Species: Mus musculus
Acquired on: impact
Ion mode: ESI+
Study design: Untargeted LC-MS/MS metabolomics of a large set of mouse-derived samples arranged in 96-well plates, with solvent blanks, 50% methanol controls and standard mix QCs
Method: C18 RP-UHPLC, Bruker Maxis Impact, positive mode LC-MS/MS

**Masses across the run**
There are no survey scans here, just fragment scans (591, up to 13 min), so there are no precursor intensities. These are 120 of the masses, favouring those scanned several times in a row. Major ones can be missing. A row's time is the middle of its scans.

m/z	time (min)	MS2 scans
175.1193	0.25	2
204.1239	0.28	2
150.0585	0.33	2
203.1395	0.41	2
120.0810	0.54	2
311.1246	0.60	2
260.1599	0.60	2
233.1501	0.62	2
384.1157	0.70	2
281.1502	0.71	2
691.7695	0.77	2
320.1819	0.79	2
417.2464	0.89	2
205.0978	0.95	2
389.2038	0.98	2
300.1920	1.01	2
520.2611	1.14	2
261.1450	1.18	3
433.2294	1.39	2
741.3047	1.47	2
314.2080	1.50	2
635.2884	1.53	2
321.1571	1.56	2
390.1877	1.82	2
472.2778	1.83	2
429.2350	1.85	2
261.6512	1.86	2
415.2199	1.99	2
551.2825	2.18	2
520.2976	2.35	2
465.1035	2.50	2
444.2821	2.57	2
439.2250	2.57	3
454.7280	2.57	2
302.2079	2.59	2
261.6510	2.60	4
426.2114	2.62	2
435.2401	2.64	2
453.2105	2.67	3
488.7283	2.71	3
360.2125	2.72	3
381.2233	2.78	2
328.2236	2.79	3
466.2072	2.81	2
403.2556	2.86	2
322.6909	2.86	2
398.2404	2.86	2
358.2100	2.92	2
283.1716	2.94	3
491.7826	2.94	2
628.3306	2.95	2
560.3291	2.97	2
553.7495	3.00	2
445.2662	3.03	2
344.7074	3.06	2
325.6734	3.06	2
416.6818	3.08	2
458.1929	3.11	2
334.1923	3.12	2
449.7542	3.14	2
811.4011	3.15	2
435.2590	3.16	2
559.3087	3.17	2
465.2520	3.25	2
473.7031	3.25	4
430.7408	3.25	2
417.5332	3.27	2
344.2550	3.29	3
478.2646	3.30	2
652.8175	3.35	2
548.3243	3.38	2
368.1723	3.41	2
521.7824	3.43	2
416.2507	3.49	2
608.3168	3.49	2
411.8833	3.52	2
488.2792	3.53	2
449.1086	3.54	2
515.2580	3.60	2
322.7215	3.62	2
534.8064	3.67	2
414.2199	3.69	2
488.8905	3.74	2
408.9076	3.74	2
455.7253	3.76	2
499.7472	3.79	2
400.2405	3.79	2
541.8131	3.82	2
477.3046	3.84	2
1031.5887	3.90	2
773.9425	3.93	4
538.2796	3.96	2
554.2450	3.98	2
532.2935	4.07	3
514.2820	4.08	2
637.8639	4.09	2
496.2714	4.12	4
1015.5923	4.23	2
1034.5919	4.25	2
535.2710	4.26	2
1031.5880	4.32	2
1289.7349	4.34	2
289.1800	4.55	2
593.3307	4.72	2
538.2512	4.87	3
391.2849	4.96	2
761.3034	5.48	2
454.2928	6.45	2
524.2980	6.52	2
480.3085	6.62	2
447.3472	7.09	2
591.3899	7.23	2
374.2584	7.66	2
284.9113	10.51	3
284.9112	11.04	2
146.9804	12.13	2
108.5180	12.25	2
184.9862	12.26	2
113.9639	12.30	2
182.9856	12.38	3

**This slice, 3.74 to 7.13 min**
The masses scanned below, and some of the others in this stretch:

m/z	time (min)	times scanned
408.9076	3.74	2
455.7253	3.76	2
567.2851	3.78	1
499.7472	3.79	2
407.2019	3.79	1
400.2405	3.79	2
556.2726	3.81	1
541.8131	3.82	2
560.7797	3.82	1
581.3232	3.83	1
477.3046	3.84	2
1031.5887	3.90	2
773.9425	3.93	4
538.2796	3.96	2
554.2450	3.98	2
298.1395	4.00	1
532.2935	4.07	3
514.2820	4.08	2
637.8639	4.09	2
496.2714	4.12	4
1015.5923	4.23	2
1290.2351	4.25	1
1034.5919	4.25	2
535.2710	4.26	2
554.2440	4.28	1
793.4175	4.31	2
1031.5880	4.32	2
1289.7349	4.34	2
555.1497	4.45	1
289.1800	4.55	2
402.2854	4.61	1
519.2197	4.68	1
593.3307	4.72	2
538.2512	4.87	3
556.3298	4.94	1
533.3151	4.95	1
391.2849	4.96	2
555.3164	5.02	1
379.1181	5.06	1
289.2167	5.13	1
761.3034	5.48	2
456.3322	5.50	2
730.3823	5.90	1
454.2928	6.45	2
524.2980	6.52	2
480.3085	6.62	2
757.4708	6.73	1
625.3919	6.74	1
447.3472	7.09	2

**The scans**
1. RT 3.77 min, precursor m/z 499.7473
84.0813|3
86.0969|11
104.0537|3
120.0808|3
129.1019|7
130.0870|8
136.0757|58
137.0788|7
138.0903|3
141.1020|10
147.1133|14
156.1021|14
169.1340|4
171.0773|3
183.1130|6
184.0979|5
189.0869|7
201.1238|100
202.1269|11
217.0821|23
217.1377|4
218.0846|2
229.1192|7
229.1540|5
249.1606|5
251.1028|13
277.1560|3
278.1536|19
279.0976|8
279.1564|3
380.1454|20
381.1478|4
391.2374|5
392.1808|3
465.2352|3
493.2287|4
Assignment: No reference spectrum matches. Formula: undetermined. Low-mass fragments fit 130.0870 C6H12NO2+, 86.0969 C5H12N+.

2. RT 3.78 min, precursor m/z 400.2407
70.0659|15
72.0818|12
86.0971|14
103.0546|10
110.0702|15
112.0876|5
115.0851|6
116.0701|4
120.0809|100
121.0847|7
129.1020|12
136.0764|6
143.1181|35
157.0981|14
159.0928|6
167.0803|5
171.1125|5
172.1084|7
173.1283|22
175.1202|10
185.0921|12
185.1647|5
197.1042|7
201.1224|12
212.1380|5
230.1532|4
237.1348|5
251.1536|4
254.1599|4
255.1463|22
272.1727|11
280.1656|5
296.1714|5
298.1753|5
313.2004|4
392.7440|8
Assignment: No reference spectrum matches. Formula: undetermined. Low-mass fragments fit 143.1181 C7H15N2O+, 103.0546 C8H7+, 86.0971 C5H12N+, 72.0818 C4H10N+, 70.0659 C4H8N+. Often a marker: 70.0659 (proline immonium); isomers are possible.

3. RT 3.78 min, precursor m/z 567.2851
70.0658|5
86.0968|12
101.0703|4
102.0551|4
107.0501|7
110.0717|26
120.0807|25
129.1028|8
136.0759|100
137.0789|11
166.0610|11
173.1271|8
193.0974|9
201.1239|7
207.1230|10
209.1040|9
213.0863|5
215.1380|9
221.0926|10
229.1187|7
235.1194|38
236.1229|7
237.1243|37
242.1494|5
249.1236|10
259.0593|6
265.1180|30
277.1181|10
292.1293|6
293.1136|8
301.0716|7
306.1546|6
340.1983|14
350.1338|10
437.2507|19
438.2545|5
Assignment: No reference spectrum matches. Formula: undetermined. Low-mass fragments fit 107.0501 C7H7O+, 86.0968 C5H12N+.

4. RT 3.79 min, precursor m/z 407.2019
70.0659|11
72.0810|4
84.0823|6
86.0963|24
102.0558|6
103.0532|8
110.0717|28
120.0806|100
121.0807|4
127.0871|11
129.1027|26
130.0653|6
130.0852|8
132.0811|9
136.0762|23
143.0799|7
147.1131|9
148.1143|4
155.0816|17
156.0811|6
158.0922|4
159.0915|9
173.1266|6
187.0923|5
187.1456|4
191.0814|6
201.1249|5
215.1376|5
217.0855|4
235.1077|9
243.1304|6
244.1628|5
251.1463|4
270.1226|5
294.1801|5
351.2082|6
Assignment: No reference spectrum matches. Formula: undetermined. Low-mass fragments fit 159.0915 C10H11N2+, 156.0811 C11H10N+, 132.0811 C9H10N+, 130.0653 C9H8N+, 127.0871 C6H11N2O+, 102.0558 C4H8NO2+, 86.0963 C5H12N+, 70.0659 C4H8N+. Often a marker: 86.0963 (leucine or isoleucine immonium); isomers are possible.

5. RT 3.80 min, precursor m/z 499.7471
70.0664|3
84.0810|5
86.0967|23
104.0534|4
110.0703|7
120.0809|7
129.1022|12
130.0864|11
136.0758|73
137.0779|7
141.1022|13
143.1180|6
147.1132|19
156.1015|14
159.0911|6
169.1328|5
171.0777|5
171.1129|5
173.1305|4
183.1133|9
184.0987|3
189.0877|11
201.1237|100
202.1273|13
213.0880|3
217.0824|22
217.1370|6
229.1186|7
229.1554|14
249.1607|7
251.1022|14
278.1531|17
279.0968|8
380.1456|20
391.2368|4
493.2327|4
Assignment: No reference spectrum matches. Formula: undetermined. Low-mass fragments fit 159.0911 C10H11N2+, 86.0967 C5H12N+, 84.0810 C5H10N+. Often a marker: 86.0967 (leucine or isoleucine immonium); isomers are possible.

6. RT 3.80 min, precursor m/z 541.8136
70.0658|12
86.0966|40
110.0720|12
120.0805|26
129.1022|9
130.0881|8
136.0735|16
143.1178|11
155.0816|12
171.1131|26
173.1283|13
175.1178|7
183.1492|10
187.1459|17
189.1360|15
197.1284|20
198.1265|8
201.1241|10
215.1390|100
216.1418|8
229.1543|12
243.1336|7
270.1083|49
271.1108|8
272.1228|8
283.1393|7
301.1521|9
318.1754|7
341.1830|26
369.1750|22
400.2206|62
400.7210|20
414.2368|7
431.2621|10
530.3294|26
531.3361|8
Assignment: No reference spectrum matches. Formula: undetermined. Low-mass fragments fit 86.0966 C5H12N+, 70.0658 C4H8N+. Often a marker: 86.0966 (leucine or isoleucine immonium); isomers are possible.

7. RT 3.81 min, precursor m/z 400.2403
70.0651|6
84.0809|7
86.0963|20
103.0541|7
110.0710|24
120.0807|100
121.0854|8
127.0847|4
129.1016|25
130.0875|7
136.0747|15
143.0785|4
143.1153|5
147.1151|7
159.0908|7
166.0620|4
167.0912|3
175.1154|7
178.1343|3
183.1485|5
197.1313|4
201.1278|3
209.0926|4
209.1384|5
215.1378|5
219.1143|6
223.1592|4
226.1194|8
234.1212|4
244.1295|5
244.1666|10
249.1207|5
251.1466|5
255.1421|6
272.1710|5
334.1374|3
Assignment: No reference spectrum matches. Formula: undetermined. Low-mass fragments fit 110.0710 C5H8N3+, 103.0541 C8H7+, 86.0963 C5H12N+, 84.0809 C5H10N+, 70.0651 C4H8N+. Often a marker: 110.0710 (histidine immonium), 86.0963 (leucine or isoleucine immonium); isomers are possible.

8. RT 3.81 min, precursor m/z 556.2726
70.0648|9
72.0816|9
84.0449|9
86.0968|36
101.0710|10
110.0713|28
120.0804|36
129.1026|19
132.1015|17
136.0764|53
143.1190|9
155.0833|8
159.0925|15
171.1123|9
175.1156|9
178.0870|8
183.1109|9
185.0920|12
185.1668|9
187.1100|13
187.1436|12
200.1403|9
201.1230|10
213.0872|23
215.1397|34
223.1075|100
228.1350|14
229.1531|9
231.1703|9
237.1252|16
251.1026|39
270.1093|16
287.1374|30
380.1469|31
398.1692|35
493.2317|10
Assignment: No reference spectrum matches. Candidate ion formulas, none certain: C22H42N3O13+, score 0.13. Low-mass fragments fit 110.0713 C5H8N3+, 101.0710 C4H9N2O+, 86.0968 C5H12N+, 84.0449 C4H6NO+, 72.0816 C4H10N+, 70.0648 C4H8N+. Often a marker: 110.0713 (histidine immonium), 86.0968 (leucine or isoleucine immonium); isomers are possible.

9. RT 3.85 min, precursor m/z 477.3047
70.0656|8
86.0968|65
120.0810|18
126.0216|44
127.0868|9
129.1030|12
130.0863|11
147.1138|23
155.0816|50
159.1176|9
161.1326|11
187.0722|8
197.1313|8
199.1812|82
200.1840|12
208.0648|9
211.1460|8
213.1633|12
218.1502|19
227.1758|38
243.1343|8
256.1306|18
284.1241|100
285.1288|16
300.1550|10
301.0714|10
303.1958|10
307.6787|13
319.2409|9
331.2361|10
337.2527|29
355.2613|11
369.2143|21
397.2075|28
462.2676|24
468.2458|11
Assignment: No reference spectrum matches. Formula: undetermined. Low-mass fragments fit 161.1326 C12H17+, 159.1176 C12H15+, 127.0868 C6H11N2O+, 86.0968 C5H12N+, 70.0656 C4H8N+. Often a marker: 86.0968 (leucine or isoleucine immonium); isomers are possible.

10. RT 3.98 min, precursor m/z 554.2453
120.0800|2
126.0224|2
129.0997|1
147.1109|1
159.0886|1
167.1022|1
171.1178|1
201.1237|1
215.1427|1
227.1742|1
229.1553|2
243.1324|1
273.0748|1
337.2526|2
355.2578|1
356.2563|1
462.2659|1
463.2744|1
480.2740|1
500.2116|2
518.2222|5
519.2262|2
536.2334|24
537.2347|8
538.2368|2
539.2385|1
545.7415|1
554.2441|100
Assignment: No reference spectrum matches. Formula: undetermined. Neutral losses: H2O to 536.2334, 2 H2O to 518.2222.

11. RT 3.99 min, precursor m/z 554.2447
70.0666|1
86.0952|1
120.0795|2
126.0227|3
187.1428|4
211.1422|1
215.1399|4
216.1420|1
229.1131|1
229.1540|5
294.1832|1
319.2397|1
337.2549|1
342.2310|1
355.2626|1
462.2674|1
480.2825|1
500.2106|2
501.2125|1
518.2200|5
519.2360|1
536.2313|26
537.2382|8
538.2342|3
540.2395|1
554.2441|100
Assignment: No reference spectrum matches. Formula: undetermined.

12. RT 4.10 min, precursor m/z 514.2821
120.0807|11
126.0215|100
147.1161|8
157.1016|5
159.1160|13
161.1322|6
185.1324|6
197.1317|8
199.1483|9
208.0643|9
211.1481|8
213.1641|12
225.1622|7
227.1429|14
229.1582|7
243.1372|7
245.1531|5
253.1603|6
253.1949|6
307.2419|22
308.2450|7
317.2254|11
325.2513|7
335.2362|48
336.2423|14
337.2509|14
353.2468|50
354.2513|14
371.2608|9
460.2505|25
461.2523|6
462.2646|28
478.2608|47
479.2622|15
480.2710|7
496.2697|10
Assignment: [M+H]+ of C26H43NO7S; best candidate, uncertain: 7-oxo-taurodeoxycholate, CC(CCC(=O)NCCS(=O)(=O)O)C1CCC2C3C(=O)CC4CC(O)CCC4(C)C3CC(O)C12C. Confidence 0.67. Class: Steroids and steroid derivatives.
Fragment ions: 126.0215 C2H8NO3S+ | 157.1016 C12H13+ | 161.1322 C12H17+ | 185.1324 C14H17+ | 197.1317 C15H17+ | 199.1483 C15H19+ | 208.0643 C7H14NO4S+ | 211.1481 C16H19+ | 213.1641 C16H21+ | 227.1429 C16H19O+ | 229.1582 C16H21O+ | 243.1372 C16H19O2+ | 245.1531 C16H21O2+ | 253.1603 C18H21O+ | 253.1949 C19H25+ | 307.2419 C23H31+ | 317.2254 C24H29+ | 325.2513 C23H33O+ | 335.2362 C24H31O+ | 353.2468 C24H33O2+ | 371.2608 C21H39O3S+ | 460.2505 C26H38NO4S+ (3 H2O lost) | 478.2608 C26H40NO5S+ (2 H2O lost)
Possible structures for C26H43NO7S [M+H]+ (probability): 7-oxo-taurodeoxycholate, CC(CCC(=O)NCCS(=O)(=O)O)C1CCC2C3C(=O)CC4CC(O)CCC4(C)C3CC(O)C12C 67% | something else 33%

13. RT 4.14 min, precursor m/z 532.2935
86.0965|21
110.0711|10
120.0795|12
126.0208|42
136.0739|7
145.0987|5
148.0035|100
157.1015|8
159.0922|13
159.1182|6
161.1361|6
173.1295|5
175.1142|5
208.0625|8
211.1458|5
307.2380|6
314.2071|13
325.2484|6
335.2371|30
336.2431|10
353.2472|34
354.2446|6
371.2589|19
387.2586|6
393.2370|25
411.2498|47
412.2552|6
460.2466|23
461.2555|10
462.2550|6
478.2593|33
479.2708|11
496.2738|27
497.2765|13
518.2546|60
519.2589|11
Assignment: C26H46NO8S+; most likely C26H45NO8S as [M+H]+. No structure assigned. Confidence 0.71. Class: Steroids and steroid derivatives.
Fragment ions: 86.0965 C5H12N+ | 157.1015 C12H13+ | 161.1361 C9H21S+ | 335.2371 C24H31O+ | 353.2472 C24H33O2+ | 371.2589 C24H35O3+ | 387.2586 C21H39O4S+ | 461.2555 C23H41O7S+ (C3H5NO lost) | 462.2550 C22H40NO7S+ (C4H6O lost) | 479.2708 C26H41NO5S+• | 496.2738 C26H42NO6S+ (2 H2O lost)
Possible structures for C26H45NO8S [M+H]+ (probability): CC(CCC(=O)NCCS(=O)(=O)O)C1CCC2C3C(O)CC4C(O)C(O)CCC4(C)C3CC(O)C12C 15% | CCC12CCC(O)CC1C(O)C(O)C1C3CCC(C(C)CCC(=O)NCCS(=O)(=O)O)C3C(O)CC12 6% | something else 79%

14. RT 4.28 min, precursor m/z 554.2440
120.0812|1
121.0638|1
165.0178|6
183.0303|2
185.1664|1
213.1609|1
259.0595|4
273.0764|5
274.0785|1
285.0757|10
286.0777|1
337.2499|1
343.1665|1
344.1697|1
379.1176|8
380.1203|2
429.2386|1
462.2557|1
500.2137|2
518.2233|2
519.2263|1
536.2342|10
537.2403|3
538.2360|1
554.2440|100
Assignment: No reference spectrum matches. Formula: undetermined. Neutral losses: H2O to 536.2342, 2 H2O to 518.2233, 3 H2O to 500.2137.

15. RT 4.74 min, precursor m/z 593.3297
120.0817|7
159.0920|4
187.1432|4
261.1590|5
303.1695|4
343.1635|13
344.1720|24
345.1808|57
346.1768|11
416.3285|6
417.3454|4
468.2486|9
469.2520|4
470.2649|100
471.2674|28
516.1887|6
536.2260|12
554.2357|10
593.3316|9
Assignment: Ion formula C30H50NaO10+; adduct and structure open. This ion alone may not settle the call.

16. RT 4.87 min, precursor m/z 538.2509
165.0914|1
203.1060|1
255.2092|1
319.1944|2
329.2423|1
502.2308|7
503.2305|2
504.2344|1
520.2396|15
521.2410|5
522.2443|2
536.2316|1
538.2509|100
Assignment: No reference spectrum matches. Formula: undetermined. Neutral losses: H2O to 520.2396, 2 H2O to 502.2308.

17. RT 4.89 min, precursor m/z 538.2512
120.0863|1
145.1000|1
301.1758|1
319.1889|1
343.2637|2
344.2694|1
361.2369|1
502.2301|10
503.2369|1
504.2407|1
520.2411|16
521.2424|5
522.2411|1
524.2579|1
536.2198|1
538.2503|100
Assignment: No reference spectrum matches. Formula: undetermined. Neutral losses: H2O to 520.2411, 2 H2O to 502.2301.

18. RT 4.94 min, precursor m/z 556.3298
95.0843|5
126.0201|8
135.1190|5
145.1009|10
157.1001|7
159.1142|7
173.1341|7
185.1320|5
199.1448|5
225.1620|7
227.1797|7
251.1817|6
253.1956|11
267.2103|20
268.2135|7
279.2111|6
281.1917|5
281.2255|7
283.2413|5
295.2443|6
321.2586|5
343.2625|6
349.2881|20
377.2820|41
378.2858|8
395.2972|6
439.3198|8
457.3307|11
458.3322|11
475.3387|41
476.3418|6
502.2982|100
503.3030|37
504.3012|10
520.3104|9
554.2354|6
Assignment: Ion formula C29H50NO7S+; adduct and structure open. Confidence 0.92. Class: Steroids and steroid derivatives. This scan alone may not settle the call.
Fragment ions: 145.1009 C11H13+ | 185.1320 C14H17+ | 227.1797 C17H23+ | 251.1817 C16H27S+ | 253.1956 C19H25+ | 267.2103 C20H27+ | 279.2111 C21H27+ | 281.1917 C20H25O+ | 281.2255 C21H29+ | 283.2413 C21H31+ | 295.2443 C19H35S+ | 343.2625 C23H35O2+ | 349.2881 C26H37+ | 395.2972 C24H43O2S+ | 457.3307 C29H45O4+ | 458.3322 C25H48NO4S+ (C4H2O3 lost) | 502.2982 C29H44NO4S+ (3 H2O lost) | 520.3104 C29H46NO5S+ (2 H2O lost)
Possible structures for C29H49NO7S [M+H]+ (probability): CC(=CCCC(C)C1CCC2C3C(O)CC4CC(O)CCC4(C)C3CC(O)C12C)C(=O)NCCS(=O)(=O)O (in silico) 10% | something else 90%

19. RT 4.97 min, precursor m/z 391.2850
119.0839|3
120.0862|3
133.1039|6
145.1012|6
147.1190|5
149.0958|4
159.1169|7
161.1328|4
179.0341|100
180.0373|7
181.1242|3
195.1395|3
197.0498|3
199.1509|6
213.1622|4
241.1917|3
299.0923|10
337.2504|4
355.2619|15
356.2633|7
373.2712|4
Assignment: C24H39O4+; most likely C24H38O4 as [M+H]+. No structure assigned. Confidence 0.76. Class: Steroids and steroid derivatives. This scan alone may not settle the call.
Fragment ions: 145.1012 C11H13+ | 159.1169 C12H15+ | 179.0341 C9H7O4+ | 355.2619 C24H35O2+ (2 H2O lost)
Possible structures for C24H38O4 [M+H]+ (probability): CC(CCC(=O)O)C1CCC2C3CC(=O)C4CC(O)CCC4(C)C3CCC12C 8% | 3beta,7beta-Dihydroxychol-5-en-24-oic Acid, CC(CCC(=O)O)C1CCC2C3C(O)C=C4CC(O)CCC4(C)C3CCC12C 5% | something else 87%

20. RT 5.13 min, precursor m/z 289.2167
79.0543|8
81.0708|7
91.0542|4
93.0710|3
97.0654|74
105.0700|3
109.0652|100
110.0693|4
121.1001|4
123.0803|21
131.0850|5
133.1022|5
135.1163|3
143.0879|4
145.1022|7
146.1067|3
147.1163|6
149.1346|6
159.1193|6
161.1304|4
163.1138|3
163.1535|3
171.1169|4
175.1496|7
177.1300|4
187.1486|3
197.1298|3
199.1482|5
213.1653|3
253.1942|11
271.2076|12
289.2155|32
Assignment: [M+H]+ of C19H28O2; best candidate, uncertain: Testosterone, CC12CCC(=O)C=C1CCC1C2CCC2(C)C(O)CCC12. Confidence 0.63. Class: Steroids and steroid derivatives.
Fragment ions: 79.0543 C6H7+ | 81.0708 C6H9+ | 91.0542 C7H7+ | 97.0654 C6H9O+ | 109.0652 C7H9O+ | 123.0803 C8H11O+ | 131.0850 C10H11+ | 133.1022 C10H13+ | 145.1022 C11H13+ | 199.1482 C15H19+ (C4H10O2 lost) | 253.1942 C19H25+ (2 H2O lost) | 289.2155 C19H29O2+ precursor
Possible structures for C19H28O2 [M+H]+ (probability): Testosterone, CC12CCC(=O)C=C1CCC1C2CCC2(C)C(O)CCC12 63% | CC1CC2C(CCC3=CC(=O)CCC32C)C2CCC(O)C12 4% | something else 33%

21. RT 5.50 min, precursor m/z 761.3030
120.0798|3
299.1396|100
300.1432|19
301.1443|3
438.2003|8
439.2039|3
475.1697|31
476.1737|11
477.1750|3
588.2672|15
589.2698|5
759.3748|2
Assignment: [M+H]+ of C39H44N4O12; a weak lead is Bilirubin glucuronide, C=CC1=C(C)C(=Cc2[nH]c(Cc3[nH]c(C=C4NC(=O)C(C)=C4C=C)c(C)c3CCC(=O)O)c(CCC(=O)OC3OC(C(=O)O)C(O)C(O)C3O)c2C)NC1=O or something close to it. Confidence 0.52. Class: Tetrapyrroles and derivatives.
Fragment ions: 299.1396 C17H19N2O3+
Possible structures for C39H44N4O12 [M+H]+ (probability): Bilirubin glucuronide, C=CC1=C(C)C(=Cc2[nH]c(Cc3[nH]c(C=C4NC(=O)C(C)=C4C=C)c(C)c3CCC(=O)O)c(CCC(=O)OC3OC(C(=O)O)C(O)C(O)C3O)c2C)NC1=O 23% | mono(glucosyluronic acid)bilirubin, C=CC1=C(C)C(=Cc2[nH]c(Cc3[nH]c(C=C4NC(=O)C(C)=C4C=C)c(C)c3CCC(=O)OC3OC(C(=O)O)C(O)C(O)C3O)c(CCC(=O)O)c2C)NC1=O 21% | C=CC1=C(C)C(=Cc2[nH]c(Cc3[nH]c(C=C4NC(=O)C(C)=C4C=C)c(C)c3CCC(=O)O)c(CCC(=O)OC3C(O)C(O)OC(C(=O)O)C3O)c2C)NC1=O 3% | C=CC1=C(C)C(=Cc2[nH]c(Cc3[nH]c(C=C4NC(=O)C(C)=C4C=C)c(C)c3CCC(=O)O)c(CCC(=O)OC3C(O)OC(C(=O)O)C(O)C3O)c2C)NC1=O 3% | something else 50%

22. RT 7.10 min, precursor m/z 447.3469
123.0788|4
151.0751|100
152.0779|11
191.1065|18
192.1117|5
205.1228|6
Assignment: [M+H]+ of C28H46O4; a weak lead is 13'-Carboxy-gamma-tocopherol, Cc1c(O)cc2c(c1C)OC(C)(CCCC(C)CCCC(C)CCCC(C)C(=O)O)CC2 or something close to it. Confidence 0.52. Class: Prenol lipids.
Fragment ions: 151.0751 C9H11O2+ | 191.1065 C12H15O2+ | 205.1228 C13H17O2+
Possible structures for C28H46O4 [M+H]+ (probability): 13'-Carboxy-gamma-tocopherol, Cc1c(O)cc2c(c1C)OC(C)(CCCC(C)CCCC(C)CCCC(C)C(=O)O)CC2 44% | CC1=C(C)C(=O)C(CCC(C)CCCC(C)CCCC(C)CCCC(C)C(=O)O)=CC1=O 11% | COc1cc(C)c2c(c1)CCC(C)(CCCC(C)CCCC(C)CCCC(C)C(=O)O)O2 3% | something else 42%

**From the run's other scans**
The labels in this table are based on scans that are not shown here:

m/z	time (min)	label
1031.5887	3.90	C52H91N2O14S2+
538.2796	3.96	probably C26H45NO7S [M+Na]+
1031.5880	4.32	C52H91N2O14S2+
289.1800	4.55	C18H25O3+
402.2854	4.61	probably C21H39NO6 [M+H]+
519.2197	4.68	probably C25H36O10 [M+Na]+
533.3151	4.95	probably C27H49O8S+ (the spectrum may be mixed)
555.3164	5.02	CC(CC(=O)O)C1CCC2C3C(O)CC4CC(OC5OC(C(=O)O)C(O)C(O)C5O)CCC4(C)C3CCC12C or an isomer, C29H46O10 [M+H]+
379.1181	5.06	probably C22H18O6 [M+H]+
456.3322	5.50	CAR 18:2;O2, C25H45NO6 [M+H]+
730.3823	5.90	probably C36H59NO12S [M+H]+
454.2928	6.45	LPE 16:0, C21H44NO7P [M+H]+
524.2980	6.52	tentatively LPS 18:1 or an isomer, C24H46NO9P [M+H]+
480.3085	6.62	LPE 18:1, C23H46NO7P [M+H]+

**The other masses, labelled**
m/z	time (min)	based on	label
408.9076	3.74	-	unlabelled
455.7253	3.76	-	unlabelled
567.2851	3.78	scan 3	unlabelled
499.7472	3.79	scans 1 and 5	unlabelled
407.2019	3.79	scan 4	unlabelled
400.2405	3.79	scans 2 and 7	unlabelled
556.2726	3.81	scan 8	unlabelled
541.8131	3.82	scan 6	unlabelled
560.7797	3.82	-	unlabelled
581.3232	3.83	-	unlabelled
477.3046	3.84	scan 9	unlabelled
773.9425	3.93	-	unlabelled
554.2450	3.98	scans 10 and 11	unlabelled
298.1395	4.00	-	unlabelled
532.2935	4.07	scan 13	probably C26H45NO8S [M+H]+
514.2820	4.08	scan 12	tentatively 7-oxo-taurodeoxycholate, C26H43NO7S [M+H]+
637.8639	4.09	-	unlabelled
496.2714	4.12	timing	probably [M+H-H2O]+ of the molecule that gives 514.2820 (tentatively 7-oxo-taurodeoxycholate)
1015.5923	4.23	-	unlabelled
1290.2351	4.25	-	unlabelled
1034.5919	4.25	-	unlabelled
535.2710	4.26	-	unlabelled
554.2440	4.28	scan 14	unlabelled
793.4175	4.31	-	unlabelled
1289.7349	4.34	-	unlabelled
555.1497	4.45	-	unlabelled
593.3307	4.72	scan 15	probably C30H50NaO10+
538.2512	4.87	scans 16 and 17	unlabelled
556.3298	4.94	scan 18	probably C29H50NO7S+
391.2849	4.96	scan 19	probably C24H38O4 [M+H]+
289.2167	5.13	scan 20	tentatively Testosterone, C19H28O2 [M+H]+
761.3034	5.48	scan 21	tentatively Bilirubin glucuronide or an isomer, C39H44N4O12 [M+H]+
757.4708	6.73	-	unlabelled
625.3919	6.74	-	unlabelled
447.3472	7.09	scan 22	tentatively 13'-Carboxy-gamma-tocopherol or an isomer, C28H46O4 [M+H]+

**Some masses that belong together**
- At 4.08 min, 2 masses probably come from one molecule, tentatively 7-oxo-taurodeoxycholate (C26H43NO7S): 514.2820 [M+H]+ and 496.2714 [M+H-H2O]+.